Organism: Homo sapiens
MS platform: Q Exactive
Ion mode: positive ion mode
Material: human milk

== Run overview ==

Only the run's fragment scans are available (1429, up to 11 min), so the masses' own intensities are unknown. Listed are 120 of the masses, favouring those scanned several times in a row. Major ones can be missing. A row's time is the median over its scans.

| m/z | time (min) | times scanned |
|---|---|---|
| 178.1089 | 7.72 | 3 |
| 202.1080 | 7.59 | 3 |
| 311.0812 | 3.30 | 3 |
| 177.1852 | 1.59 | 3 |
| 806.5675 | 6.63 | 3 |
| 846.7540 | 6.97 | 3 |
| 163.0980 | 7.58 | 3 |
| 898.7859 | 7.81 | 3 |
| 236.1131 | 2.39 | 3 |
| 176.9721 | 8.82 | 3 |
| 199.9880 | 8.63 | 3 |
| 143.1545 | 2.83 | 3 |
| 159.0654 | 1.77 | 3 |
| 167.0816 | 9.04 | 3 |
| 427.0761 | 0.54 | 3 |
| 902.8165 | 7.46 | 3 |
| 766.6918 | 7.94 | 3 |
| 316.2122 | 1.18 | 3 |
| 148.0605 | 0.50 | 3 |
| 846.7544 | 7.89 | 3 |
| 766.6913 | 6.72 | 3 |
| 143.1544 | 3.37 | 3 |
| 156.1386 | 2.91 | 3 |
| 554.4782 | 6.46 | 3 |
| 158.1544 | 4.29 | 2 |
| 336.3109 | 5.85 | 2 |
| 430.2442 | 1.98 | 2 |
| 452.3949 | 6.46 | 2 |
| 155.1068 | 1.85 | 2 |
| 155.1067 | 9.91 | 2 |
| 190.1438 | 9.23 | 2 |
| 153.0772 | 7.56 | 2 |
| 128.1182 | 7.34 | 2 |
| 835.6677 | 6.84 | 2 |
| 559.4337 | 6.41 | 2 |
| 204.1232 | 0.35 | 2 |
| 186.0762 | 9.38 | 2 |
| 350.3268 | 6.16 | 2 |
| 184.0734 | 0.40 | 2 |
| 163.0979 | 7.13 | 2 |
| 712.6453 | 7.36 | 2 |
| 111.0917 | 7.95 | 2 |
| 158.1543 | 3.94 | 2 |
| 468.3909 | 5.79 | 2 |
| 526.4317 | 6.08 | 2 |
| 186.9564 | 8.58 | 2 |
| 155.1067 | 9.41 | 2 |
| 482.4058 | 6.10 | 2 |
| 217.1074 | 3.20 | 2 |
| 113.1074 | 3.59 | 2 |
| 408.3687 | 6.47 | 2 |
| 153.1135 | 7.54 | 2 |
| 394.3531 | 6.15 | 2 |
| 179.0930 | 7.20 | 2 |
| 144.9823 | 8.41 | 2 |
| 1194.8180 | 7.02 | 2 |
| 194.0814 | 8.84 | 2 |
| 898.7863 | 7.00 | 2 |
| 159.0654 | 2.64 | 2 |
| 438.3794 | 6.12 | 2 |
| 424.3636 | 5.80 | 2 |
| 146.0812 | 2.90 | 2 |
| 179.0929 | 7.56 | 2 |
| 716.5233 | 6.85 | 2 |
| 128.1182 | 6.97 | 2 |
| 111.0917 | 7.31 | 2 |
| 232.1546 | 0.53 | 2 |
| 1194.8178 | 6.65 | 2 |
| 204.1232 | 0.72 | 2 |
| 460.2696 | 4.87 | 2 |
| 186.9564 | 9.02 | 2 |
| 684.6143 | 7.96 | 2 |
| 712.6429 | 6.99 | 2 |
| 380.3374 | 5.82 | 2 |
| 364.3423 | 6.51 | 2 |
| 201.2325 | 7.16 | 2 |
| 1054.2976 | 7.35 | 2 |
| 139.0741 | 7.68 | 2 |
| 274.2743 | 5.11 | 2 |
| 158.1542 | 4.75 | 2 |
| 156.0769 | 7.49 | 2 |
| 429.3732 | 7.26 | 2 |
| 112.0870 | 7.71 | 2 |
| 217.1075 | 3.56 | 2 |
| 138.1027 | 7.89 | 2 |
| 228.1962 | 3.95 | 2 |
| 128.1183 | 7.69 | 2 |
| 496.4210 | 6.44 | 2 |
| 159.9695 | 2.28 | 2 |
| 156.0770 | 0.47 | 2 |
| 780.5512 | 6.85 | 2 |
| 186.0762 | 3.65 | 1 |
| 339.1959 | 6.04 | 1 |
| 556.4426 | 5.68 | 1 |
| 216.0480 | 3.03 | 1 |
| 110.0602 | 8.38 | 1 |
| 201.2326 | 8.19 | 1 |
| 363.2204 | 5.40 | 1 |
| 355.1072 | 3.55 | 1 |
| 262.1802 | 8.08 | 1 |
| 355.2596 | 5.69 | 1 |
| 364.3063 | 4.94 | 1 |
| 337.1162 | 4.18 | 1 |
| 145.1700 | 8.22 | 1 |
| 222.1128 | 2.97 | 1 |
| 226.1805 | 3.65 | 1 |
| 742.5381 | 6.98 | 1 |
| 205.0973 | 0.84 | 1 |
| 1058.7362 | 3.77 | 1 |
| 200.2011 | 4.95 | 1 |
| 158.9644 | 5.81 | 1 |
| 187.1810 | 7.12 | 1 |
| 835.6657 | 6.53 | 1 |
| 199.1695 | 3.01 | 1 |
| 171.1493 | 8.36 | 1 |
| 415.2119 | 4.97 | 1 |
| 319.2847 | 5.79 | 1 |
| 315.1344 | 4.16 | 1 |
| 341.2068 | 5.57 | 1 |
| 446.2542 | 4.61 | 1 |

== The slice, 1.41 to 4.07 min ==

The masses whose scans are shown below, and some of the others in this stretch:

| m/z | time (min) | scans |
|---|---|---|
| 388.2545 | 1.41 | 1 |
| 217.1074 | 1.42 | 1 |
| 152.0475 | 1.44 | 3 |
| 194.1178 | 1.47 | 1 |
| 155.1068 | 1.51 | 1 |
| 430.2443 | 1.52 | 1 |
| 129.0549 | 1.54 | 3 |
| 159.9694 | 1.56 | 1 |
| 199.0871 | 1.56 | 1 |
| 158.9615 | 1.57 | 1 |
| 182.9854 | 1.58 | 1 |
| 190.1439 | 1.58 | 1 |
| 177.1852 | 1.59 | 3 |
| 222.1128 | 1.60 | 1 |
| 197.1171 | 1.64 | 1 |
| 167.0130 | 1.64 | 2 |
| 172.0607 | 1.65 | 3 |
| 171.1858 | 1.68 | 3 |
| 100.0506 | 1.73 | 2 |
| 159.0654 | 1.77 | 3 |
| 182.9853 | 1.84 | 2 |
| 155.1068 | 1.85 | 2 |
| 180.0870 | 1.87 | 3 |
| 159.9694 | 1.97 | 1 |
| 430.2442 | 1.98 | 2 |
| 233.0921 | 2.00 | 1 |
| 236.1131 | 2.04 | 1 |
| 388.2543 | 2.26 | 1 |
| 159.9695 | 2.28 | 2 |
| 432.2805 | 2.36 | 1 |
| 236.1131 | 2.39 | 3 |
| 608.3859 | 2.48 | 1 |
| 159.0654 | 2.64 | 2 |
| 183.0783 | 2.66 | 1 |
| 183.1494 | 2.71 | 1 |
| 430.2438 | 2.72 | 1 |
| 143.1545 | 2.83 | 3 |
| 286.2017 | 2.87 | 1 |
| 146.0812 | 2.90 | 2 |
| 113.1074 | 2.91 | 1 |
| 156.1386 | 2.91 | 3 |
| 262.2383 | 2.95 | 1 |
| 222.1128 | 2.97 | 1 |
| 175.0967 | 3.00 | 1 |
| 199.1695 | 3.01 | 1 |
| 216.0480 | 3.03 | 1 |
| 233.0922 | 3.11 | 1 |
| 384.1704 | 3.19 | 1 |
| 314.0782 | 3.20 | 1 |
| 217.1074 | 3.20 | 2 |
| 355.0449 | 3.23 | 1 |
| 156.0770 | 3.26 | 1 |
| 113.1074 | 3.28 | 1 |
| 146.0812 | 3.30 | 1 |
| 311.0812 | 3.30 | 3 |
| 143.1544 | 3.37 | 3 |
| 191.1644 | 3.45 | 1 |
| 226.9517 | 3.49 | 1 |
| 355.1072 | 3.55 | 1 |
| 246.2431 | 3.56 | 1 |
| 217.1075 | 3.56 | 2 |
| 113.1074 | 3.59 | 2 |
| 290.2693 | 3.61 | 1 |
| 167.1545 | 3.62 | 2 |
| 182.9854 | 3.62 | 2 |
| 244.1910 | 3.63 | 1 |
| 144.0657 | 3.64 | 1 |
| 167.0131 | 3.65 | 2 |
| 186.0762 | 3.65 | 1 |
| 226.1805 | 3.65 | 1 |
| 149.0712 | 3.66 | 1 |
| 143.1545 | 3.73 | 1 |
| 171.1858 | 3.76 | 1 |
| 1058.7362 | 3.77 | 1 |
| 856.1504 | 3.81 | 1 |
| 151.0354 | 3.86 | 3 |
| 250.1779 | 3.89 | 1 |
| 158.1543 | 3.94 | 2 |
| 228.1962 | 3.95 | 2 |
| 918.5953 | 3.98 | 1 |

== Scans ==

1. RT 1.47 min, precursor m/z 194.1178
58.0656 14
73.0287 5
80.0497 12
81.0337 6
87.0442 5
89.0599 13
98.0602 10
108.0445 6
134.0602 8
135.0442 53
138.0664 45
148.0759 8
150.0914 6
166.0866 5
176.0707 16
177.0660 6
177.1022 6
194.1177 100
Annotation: Ion formula C11H16NO2+; adduct and structure open. Confidence 1.00.
Assigned peaks:
- m/z 194.1177 precursor
- m/z 166.0866 C9H12NO2+
- m/z 150.0914 C9H12NO+
- m/z 148.0759 C9H10NO+
- m/z 135.0442 C8H7O2+
- m/z 134.0602 C8H8NO+
- m/z 108.0445 C6H6NO+
- m/z 98.0602 C5H8NO+
- m/z 87.0442 C4H7O2+
- m/z 81.0337 C5H5O+
- m/z 80.0497 C5H6N+
- m/z 73.0287 C3H5O2+
- m/z 58.0656 C3H8N+
Candidates for C11H17NO3 [M+H-H2O]+, with the chance of each:
- 0.20 isoproterenol, CC(C)NCC(O)c1ccc(O)c(O)c1
- 0.80 not listed

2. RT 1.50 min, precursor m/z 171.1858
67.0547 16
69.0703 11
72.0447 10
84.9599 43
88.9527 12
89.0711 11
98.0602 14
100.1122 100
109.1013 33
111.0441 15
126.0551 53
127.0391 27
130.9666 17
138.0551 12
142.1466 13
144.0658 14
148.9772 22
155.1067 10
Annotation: Likely formula C10H22N2 ([M+H]+, ion C10H23N2+). Some main peaks are unassigned, so the spectrum may be mixed.

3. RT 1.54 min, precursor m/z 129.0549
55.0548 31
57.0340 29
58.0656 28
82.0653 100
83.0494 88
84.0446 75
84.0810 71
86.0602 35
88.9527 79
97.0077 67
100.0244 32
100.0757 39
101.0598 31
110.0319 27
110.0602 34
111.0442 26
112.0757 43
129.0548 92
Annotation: Losses from the precursor: H2O to 111.0442, CO to 101.0598, CH2O2 to 83.0494, C2H2O3 to 55.0548. Fragments with one fitting formula: 111.0442 C6H7O2+, 101.0598 C5H9O2+, 84.0446 C4H6NO+, 83.0494 C5H7O+, 57.0340 C3H5O+, 55.0548 C4H7+. Often a marker: 84.0446 (glutamate or glutamine fragment); isomers are possible. No confident formula. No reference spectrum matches.

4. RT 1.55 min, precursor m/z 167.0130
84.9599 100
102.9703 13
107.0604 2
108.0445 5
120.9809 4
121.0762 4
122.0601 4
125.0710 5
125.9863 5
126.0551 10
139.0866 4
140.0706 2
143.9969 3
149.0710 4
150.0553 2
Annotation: Likely calcium adduct ion: CaC5H7N2O2+. Confidence 0.65.

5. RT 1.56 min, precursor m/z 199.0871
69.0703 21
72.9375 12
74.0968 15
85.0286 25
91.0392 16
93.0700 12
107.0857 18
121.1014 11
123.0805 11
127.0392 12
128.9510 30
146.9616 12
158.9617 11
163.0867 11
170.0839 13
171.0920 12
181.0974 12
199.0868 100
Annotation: Losses from the precursor: CO to 171.0920. Fragments with one fitting formula: 171.0920 C11H11N2+, 123.0805 C8H11O+, 121.1014 C9H13+, 107.0857 C8H11+, 93.0700 C7H9+, 69.0703 C5H9+. No confident formula. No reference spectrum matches.

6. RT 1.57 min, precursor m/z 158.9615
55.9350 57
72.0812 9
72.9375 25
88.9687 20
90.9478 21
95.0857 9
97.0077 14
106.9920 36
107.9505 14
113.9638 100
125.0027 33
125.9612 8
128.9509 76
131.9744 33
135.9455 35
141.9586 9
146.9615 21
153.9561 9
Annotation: Reads as salt cluster ion. Confidence 0.80.

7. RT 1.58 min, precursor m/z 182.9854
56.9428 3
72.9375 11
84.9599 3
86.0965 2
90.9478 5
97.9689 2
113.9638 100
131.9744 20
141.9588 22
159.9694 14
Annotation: Reads as inorganic or metal-containing ion. Confidence 0.80.

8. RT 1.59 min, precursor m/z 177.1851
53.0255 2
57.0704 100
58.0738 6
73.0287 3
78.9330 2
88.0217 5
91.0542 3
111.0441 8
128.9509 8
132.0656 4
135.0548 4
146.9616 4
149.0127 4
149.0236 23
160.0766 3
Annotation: Ion formula probably C10H25O2+. Confidence 0.71.
Assigned peaks:
- m/z 57.0704 C4H9+

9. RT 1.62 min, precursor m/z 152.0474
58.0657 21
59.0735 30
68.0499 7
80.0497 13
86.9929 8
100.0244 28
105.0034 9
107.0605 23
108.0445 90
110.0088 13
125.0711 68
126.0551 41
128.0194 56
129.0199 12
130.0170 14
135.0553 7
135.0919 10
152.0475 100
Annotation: Fragments with one fitting formula: 108.0445 C6H6NO+, 80.0497 C5H6N+, 68.0499 C4H6N+. No confident formula. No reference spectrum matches.

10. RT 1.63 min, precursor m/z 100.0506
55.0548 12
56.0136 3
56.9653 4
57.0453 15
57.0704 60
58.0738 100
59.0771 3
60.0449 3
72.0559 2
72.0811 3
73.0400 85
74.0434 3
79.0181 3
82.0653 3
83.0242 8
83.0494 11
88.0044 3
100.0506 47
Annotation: Likely formula C3H5N3O ([M+H]+, ion C3H6N3O+). Some main peaks are unassigned, so the spectrum may be mixed.

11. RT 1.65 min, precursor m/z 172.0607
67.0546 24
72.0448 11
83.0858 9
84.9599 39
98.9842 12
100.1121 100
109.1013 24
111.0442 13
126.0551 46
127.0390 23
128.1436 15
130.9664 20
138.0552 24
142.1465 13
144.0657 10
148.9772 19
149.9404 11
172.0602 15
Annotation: Ion formula C7H10NO4+; adduct and structure open. A better scan would help confirm this. Some main peaks are unassigned, so the spectrum may be mixed.

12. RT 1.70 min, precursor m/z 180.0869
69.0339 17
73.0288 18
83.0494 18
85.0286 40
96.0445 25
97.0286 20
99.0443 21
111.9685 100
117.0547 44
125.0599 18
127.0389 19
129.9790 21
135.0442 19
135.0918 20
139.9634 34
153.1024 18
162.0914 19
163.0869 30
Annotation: Ion formula probably C6H14NO5+. Some main peaks are unassigned, so the spectrum may be mixed.

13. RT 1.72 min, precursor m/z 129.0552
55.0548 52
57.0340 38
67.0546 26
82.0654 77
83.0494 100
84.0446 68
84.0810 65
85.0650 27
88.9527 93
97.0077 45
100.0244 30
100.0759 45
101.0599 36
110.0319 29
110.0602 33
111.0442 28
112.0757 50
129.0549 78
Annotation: Losses from the precursor: H2O to 111.0442, CO to 101.0599, CH2O2 to 83.0494, C2H2O3 to 55.0548. Fragments with one fitting formula: 111.0442 C6H7O2+, 101.0599 C5H9O2+, 85.0650 C5H9O+, 84.0446 C4H6NO+, 83.0494 C5H7O+, 67.0546 C5H7+. Often a marker: 84.0446 (glutamate or glutamine fragment); isomers are possible. No confident formula. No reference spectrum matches.

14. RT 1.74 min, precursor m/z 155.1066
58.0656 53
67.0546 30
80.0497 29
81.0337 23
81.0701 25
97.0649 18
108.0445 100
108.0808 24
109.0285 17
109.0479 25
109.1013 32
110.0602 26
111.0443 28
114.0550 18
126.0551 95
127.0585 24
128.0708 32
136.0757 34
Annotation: Likely formula C9H14O2 ([M+H]+, ion C9H15O2+). Some main peaks are unassigned, so the spectrum may be mixed.

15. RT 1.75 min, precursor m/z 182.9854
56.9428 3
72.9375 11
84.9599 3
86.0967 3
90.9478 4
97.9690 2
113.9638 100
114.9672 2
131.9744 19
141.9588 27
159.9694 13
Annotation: Reads as inorganic or metal-containing ion. Confidence 0.80.

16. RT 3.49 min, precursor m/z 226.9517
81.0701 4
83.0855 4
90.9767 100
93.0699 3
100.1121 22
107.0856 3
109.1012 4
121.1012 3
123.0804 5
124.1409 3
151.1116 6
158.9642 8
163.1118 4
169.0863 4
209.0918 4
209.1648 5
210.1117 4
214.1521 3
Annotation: Reads as salt cluster ion. Confidence 0.97.

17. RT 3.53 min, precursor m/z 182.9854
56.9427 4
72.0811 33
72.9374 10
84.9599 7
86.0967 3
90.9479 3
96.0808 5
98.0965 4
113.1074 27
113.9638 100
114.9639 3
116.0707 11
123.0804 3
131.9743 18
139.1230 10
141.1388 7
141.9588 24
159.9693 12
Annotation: Reads as inorganic or metal-containing ion. Confidence 0.80.

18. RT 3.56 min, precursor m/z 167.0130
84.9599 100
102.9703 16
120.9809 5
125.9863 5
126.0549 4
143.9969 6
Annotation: Reads as inorganic or metal-containing ion. Confidence 0.80.

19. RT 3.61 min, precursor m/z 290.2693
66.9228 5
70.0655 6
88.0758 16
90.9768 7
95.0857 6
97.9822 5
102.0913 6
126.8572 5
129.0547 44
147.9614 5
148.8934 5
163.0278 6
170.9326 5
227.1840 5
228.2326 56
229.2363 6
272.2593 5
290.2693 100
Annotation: Tentatively 2-[decyl-[2-(2-hydroxyethoxy)ethyl]amino]ethanol, CCCCCCCCCCN(CCO)CCOCCO or a related isomer (C16H35NO3, [M+H]+). Confidence 0.61.
Assigned peaks:
- m/z 290.2693 precursor
- m/z 272.2593 C16H34NO2+
- m/z 228.2326 C14H30NO+
- m/z 102.0913 C5H12NO+
- m/z 95.0857 C7H11+
- m/z 88.0758 C4H10NO+
- m/z 70.0655 C4H8N+

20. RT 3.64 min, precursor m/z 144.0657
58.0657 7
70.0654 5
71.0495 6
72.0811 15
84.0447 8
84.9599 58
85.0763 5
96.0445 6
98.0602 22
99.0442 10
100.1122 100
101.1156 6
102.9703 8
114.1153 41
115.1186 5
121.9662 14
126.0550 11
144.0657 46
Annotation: Ion formula C6H10NO3+; adduct and structure open. Another ion of the same compound would help confirm this. Some main peaks are unassigned, so the spectrum may be mixed.

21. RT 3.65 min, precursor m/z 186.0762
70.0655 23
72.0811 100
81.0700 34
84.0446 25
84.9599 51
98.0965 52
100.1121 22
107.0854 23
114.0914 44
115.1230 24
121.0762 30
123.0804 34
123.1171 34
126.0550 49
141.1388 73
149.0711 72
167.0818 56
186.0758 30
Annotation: Ion formula probably C8H12NO4+.

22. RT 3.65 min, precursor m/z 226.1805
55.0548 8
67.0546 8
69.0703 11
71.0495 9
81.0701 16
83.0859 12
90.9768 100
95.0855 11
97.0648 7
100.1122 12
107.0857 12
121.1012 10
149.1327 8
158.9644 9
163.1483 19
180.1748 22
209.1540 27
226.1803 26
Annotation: Ion formula probably C13H24NO2+. Confidence 0.88.
Assigned peaks:
- m/z 226.1803 precursor
- m/z 209.1540 C13H21O2+
- m/z 180.1748 C12H22N+
- m/z 163.1483 C12H19+
- m/z 149.1327 C11H17+
- m/z 121.1012 C9H13+
- m/z 107.0857 C8H11+
- m/z 100.1122 C6H14N+
- m/z 97.0648 C6H9O+
- m/z 95.0855 C7H11+
- m/z 83.0859 C6H11+
- m/z 81.0701 C6H9+
- m/z 71.0495 C4H7O+
- m/z 69.0703 C5H9+
- m/z 67.0546 C5H7+
- m/z 55.0548 C4H7+

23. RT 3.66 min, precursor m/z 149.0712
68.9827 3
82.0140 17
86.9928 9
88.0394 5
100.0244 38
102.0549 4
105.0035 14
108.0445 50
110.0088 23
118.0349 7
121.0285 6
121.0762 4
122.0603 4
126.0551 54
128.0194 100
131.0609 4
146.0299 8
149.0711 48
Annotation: Ion formula C8H9N2O+; adduct and structure open. A better scan would help confirm this. Some main peaks are unassigned, so the spectrum may be mixed.

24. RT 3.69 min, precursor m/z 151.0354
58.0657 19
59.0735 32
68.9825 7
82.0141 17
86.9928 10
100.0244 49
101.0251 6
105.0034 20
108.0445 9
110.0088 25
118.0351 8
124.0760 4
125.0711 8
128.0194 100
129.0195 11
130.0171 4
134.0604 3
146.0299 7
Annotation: Likely magnesium adduct ion: MgC5H7N2O2+. A better scan would help confirm this. Confidence 0.77.

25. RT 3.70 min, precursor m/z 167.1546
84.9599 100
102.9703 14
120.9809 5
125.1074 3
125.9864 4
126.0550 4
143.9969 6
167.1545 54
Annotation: Ion formula probably C10H19N2+. Another ion of the same compound would help confirm this. Some main peaks are unassigned, so the spectrum may be mixed.

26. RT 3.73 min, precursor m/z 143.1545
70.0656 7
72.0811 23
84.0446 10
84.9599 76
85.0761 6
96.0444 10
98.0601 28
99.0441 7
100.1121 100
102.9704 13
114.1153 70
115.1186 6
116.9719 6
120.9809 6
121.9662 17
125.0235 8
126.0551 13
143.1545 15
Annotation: Likely formula C8H18N2 ([M+H]+, ion C8H19N2+). Confidence 0.81.
Assigned peaks:
- m/z 143.1545 precursor
- m/z 100.1121 C6H14N+
- m/z 85.0761 C4H9N2+
- m/z 72.0811 C4H10N+
- m/z 70.0656 C4H8N+

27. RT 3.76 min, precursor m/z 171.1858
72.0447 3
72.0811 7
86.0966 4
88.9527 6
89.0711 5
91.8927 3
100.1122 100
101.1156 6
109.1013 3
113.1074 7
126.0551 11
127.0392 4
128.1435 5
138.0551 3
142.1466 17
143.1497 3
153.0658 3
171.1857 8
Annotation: Likely formula C10H22N2 ([M+H]+, ion C10H23N2+). Confidence 0.89.
Assigned peaks:
- m/z 171.1857 precursor
- m/z 128.1435 C8H18N+
- m/z 113.1074 C6H13N2+
- m/z 100.1122 C6H14N+
- m/z 72.0811 C4H10N+

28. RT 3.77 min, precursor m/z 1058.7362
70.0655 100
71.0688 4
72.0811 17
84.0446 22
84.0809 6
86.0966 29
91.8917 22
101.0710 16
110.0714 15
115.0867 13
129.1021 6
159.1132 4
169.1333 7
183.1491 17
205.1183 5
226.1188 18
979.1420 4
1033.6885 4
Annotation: Fragments with one fitting formula: 169.1333 C9H17N2O+, 129.1021 C6H13N2O+, 115.0867 C5H11N2O+, 110.0714 C5H8N3+, 101.0710 C4H9N2O+, 86.0966 C5H12N+, 84.0809 C5H10N+, 84.0446 C4H6NO+, 72.0811 C4H10N+, 70.0655 C4H8N+. Often a marker: 110.0714 (histidine immonium), 86.0966 (leucine or isoleucine immonium), 84.0446 (glutamate or glutamine fragment); isomers are possible. No confident formula. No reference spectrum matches.

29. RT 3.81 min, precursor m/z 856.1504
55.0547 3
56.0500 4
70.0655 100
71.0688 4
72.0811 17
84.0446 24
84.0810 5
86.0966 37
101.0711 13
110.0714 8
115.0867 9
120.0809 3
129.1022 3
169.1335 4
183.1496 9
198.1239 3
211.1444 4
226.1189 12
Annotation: Fragments with one fitting formula: 115.0867 C5H11N2O+, 110.0714 C5H8N3+, 101.0711 C4H9N2O+, 86.0966 C5H12N+, 84.0446 C4H6NO+, 72.0811 C4H10N+, 70.0655 C4H8N+. Often a marker: 86.0966 (leucine or isoleucine immonium), 84.0446 (glutamate or glutamine fragment), 70.0655 (proline immonium); isomers are possible. No confident formula. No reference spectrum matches.

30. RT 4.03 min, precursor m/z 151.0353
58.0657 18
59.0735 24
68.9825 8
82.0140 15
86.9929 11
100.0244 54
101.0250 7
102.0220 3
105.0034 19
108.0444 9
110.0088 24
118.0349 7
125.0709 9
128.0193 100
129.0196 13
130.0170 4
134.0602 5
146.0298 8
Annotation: Likely magnesium adduct ion: MgC5H7N2O2+. A better scan would help confirm this. Confidence 0.77.

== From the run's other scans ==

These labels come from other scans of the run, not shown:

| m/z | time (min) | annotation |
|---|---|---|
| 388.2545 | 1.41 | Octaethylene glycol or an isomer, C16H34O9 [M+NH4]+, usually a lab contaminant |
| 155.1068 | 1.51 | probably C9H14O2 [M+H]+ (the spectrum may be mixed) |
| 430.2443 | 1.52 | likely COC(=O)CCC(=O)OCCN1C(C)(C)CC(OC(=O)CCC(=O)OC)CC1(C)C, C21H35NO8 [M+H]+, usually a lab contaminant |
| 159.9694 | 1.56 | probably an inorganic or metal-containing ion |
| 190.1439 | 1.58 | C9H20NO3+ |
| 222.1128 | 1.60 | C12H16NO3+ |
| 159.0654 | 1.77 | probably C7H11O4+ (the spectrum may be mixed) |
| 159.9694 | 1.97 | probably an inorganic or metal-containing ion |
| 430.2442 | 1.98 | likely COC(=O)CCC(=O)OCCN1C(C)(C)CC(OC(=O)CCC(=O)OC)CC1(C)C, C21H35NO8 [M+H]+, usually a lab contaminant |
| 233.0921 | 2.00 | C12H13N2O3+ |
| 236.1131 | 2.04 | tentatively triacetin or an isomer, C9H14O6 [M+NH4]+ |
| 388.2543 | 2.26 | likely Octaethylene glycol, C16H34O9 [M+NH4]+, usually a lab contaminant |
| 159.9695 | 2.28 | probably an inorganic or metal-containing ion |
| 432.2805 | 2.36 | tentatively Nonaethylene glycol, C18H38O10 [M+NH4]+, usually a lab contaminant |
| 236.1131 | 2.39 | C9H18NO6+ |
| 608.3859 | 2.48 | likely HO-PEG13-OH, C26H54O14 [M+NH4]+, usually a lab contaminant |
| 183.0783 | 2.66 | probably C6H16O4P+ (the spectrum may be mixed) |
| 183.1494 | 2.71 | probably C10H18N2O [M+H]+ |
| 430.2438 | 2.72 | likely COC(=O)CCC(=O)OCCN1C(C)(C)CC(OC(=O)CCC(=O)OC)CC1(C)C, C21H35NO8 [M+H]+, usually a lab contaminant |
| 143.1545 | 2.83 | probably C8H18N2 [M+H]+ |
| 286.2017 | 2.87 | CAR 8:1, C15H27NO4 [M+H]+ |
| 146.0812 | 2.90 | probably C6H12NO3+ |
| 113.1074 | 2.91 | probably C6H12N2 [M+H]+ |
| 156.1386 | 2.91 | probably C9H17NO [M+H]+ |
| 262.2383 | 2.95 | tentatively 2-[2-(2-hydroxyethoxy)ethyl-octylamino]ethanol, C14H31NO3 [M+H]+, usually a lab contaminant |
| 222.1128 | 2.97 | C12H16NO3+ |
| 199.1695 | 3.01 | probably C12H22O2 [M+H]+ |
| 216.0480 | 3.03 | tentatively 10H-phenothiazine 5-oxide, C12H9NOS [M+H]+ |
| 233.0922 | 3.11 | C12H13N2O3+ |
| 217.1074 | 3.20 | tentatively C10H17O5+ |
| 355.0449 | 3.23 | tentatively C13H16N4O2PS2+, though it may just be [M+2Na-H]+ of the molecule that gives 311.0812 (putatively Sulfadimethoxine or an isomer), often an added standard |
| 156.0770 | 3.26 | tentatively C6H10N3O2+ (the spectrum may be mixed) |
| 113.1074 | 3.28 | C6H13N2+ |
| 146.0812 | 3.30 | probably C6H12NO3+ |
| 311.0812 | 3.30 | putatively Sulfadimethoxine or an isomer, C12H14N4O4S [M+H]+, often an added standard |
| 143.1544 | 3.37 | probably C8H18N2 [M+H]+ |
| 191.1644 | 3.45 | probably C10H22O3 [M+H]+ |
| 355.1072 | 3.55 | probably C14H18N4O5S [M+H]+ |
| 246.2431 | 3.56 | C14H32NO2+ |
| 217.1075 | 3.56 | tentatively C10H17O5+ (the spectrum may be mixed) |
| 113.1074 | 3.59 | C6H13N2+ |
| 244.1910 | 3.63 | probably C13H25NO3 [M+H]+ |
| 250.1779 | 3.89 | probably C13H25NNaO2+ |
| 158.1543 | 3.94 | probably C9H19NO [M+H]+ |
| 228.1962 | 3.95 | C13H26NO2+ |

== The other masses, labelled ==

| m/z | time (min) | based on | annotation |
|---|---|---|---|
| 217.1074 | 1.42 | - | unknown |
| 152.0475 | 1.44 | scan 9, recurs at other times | unknown (perhaps background, or a peak's tail) |
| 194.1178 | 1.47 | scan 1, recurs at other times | C11H16NO2+ (perhaps background, or a peak's tail) |
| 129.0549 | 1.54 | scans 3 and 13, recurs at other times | unknown (perhaps background, or a peak's tail) |
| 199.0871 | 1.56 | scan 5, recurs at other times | unknown (perhaps background, or a peak's tail) |
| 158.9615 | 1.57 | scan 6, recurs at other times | probably a salt cluster ion (perhaps background, or a peak's tail) |
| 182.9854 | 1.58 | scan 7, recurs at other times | probably an inorganic or metal-containing ion (perhaps background, or a peak's tail) |
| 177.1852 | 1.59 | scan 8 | tentatively C10H25O2+ |
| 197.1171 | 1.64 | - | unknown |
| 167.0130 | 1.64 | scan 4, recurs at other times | probably a calcium adduct ion (perhaps background, or a peak's tail) |
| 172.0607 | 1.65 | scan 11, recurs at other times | probably C7H10NO4+ (the spectrum may be mixed) (perhaps background, or a peak's tail) |
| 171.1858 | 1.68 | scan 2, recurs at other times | probably C10H22N2 [M+H]+ (the spectrum may be mixed) (perhaps background, or a peak's tail) |
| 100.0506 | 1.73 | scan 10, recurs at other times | probably C3H5N3O [M+H]+ (the spectrum may be mixed) (perhaps background, or a peak's tail) |
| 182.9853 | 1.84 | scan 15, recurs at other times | probably an inorganic or metal-containing ion (perhaps background, or a peak's tail) |
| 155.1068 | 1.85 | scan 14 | probably C9H14O2 [M+H]+ (the spectrum may be mixed) |
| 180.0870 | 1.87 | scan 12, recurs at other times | tentatively C6H14NO5+ (the spectrum may be mixed) (perhaps background, or a peak's tail) |
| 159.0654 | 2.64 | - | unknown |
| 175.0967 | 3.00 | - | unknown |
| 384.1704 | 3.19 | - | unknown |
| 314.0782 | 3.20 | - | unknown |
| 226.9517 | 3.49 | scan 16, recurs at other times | probably a salt cluster ion (perhaps background, or a peak's tail) |
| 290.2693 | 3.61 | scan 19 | tentatively 2-[decyl-[2-(2-hydroxyethoxy)ethyl]amino]ethanol or an isomer, C16H35NO3 [M+H]+, usually a lab contaminant |
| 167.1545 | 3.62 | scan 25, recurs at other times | tentatively C10H19N2+ (the spectrum may be mixed) (perhaps background, or a peak's tail) |
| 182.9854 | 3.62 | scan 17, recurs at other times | probably an inorganic or metal-containing ion (perhaps background, or a peak's tail) |
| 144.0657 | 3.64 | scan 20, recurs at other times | probably C6H10NO3+ (the spectrum may be mixed) (perhaps background, or a peak's tail) |
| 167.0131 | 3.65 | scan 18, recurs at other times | probably an inorganic or metal-containing ion (perhaps background, or a peak's tail) |
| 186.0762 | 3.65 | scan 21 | tentatively C8H12NO4+ |
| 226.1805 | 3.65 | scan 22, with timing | probably [M+H-H2O]+ of the molecule that gives 244.1910 (C13H25NO3) |
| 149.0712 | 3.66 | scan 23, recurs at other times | probably C8H9N2O+ (the spectrum may be mixed) (perhaps background, or a peak's tail) |
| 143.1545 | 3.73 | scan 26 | probably C8H18N2 [M+H]+ |
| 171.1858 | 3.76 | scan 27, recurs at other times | probably C10H22N2 [M+H]+ (perhaps background, or a peak's tail) |
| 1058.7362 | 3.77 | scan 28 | unknown |
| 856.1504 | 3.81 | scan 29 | unknown |
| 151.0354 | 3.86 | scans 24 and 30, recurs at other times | probably a magnesium adduct ion (perhaps background, or a peak's tail) |
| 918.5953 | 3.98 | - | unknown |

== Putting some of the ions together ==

- At 3.63 min, 2 masses probably come from one molecule, C13H25NO3: 244.1910 [M+H]+ and 226.1805 [M+H-H2O]+.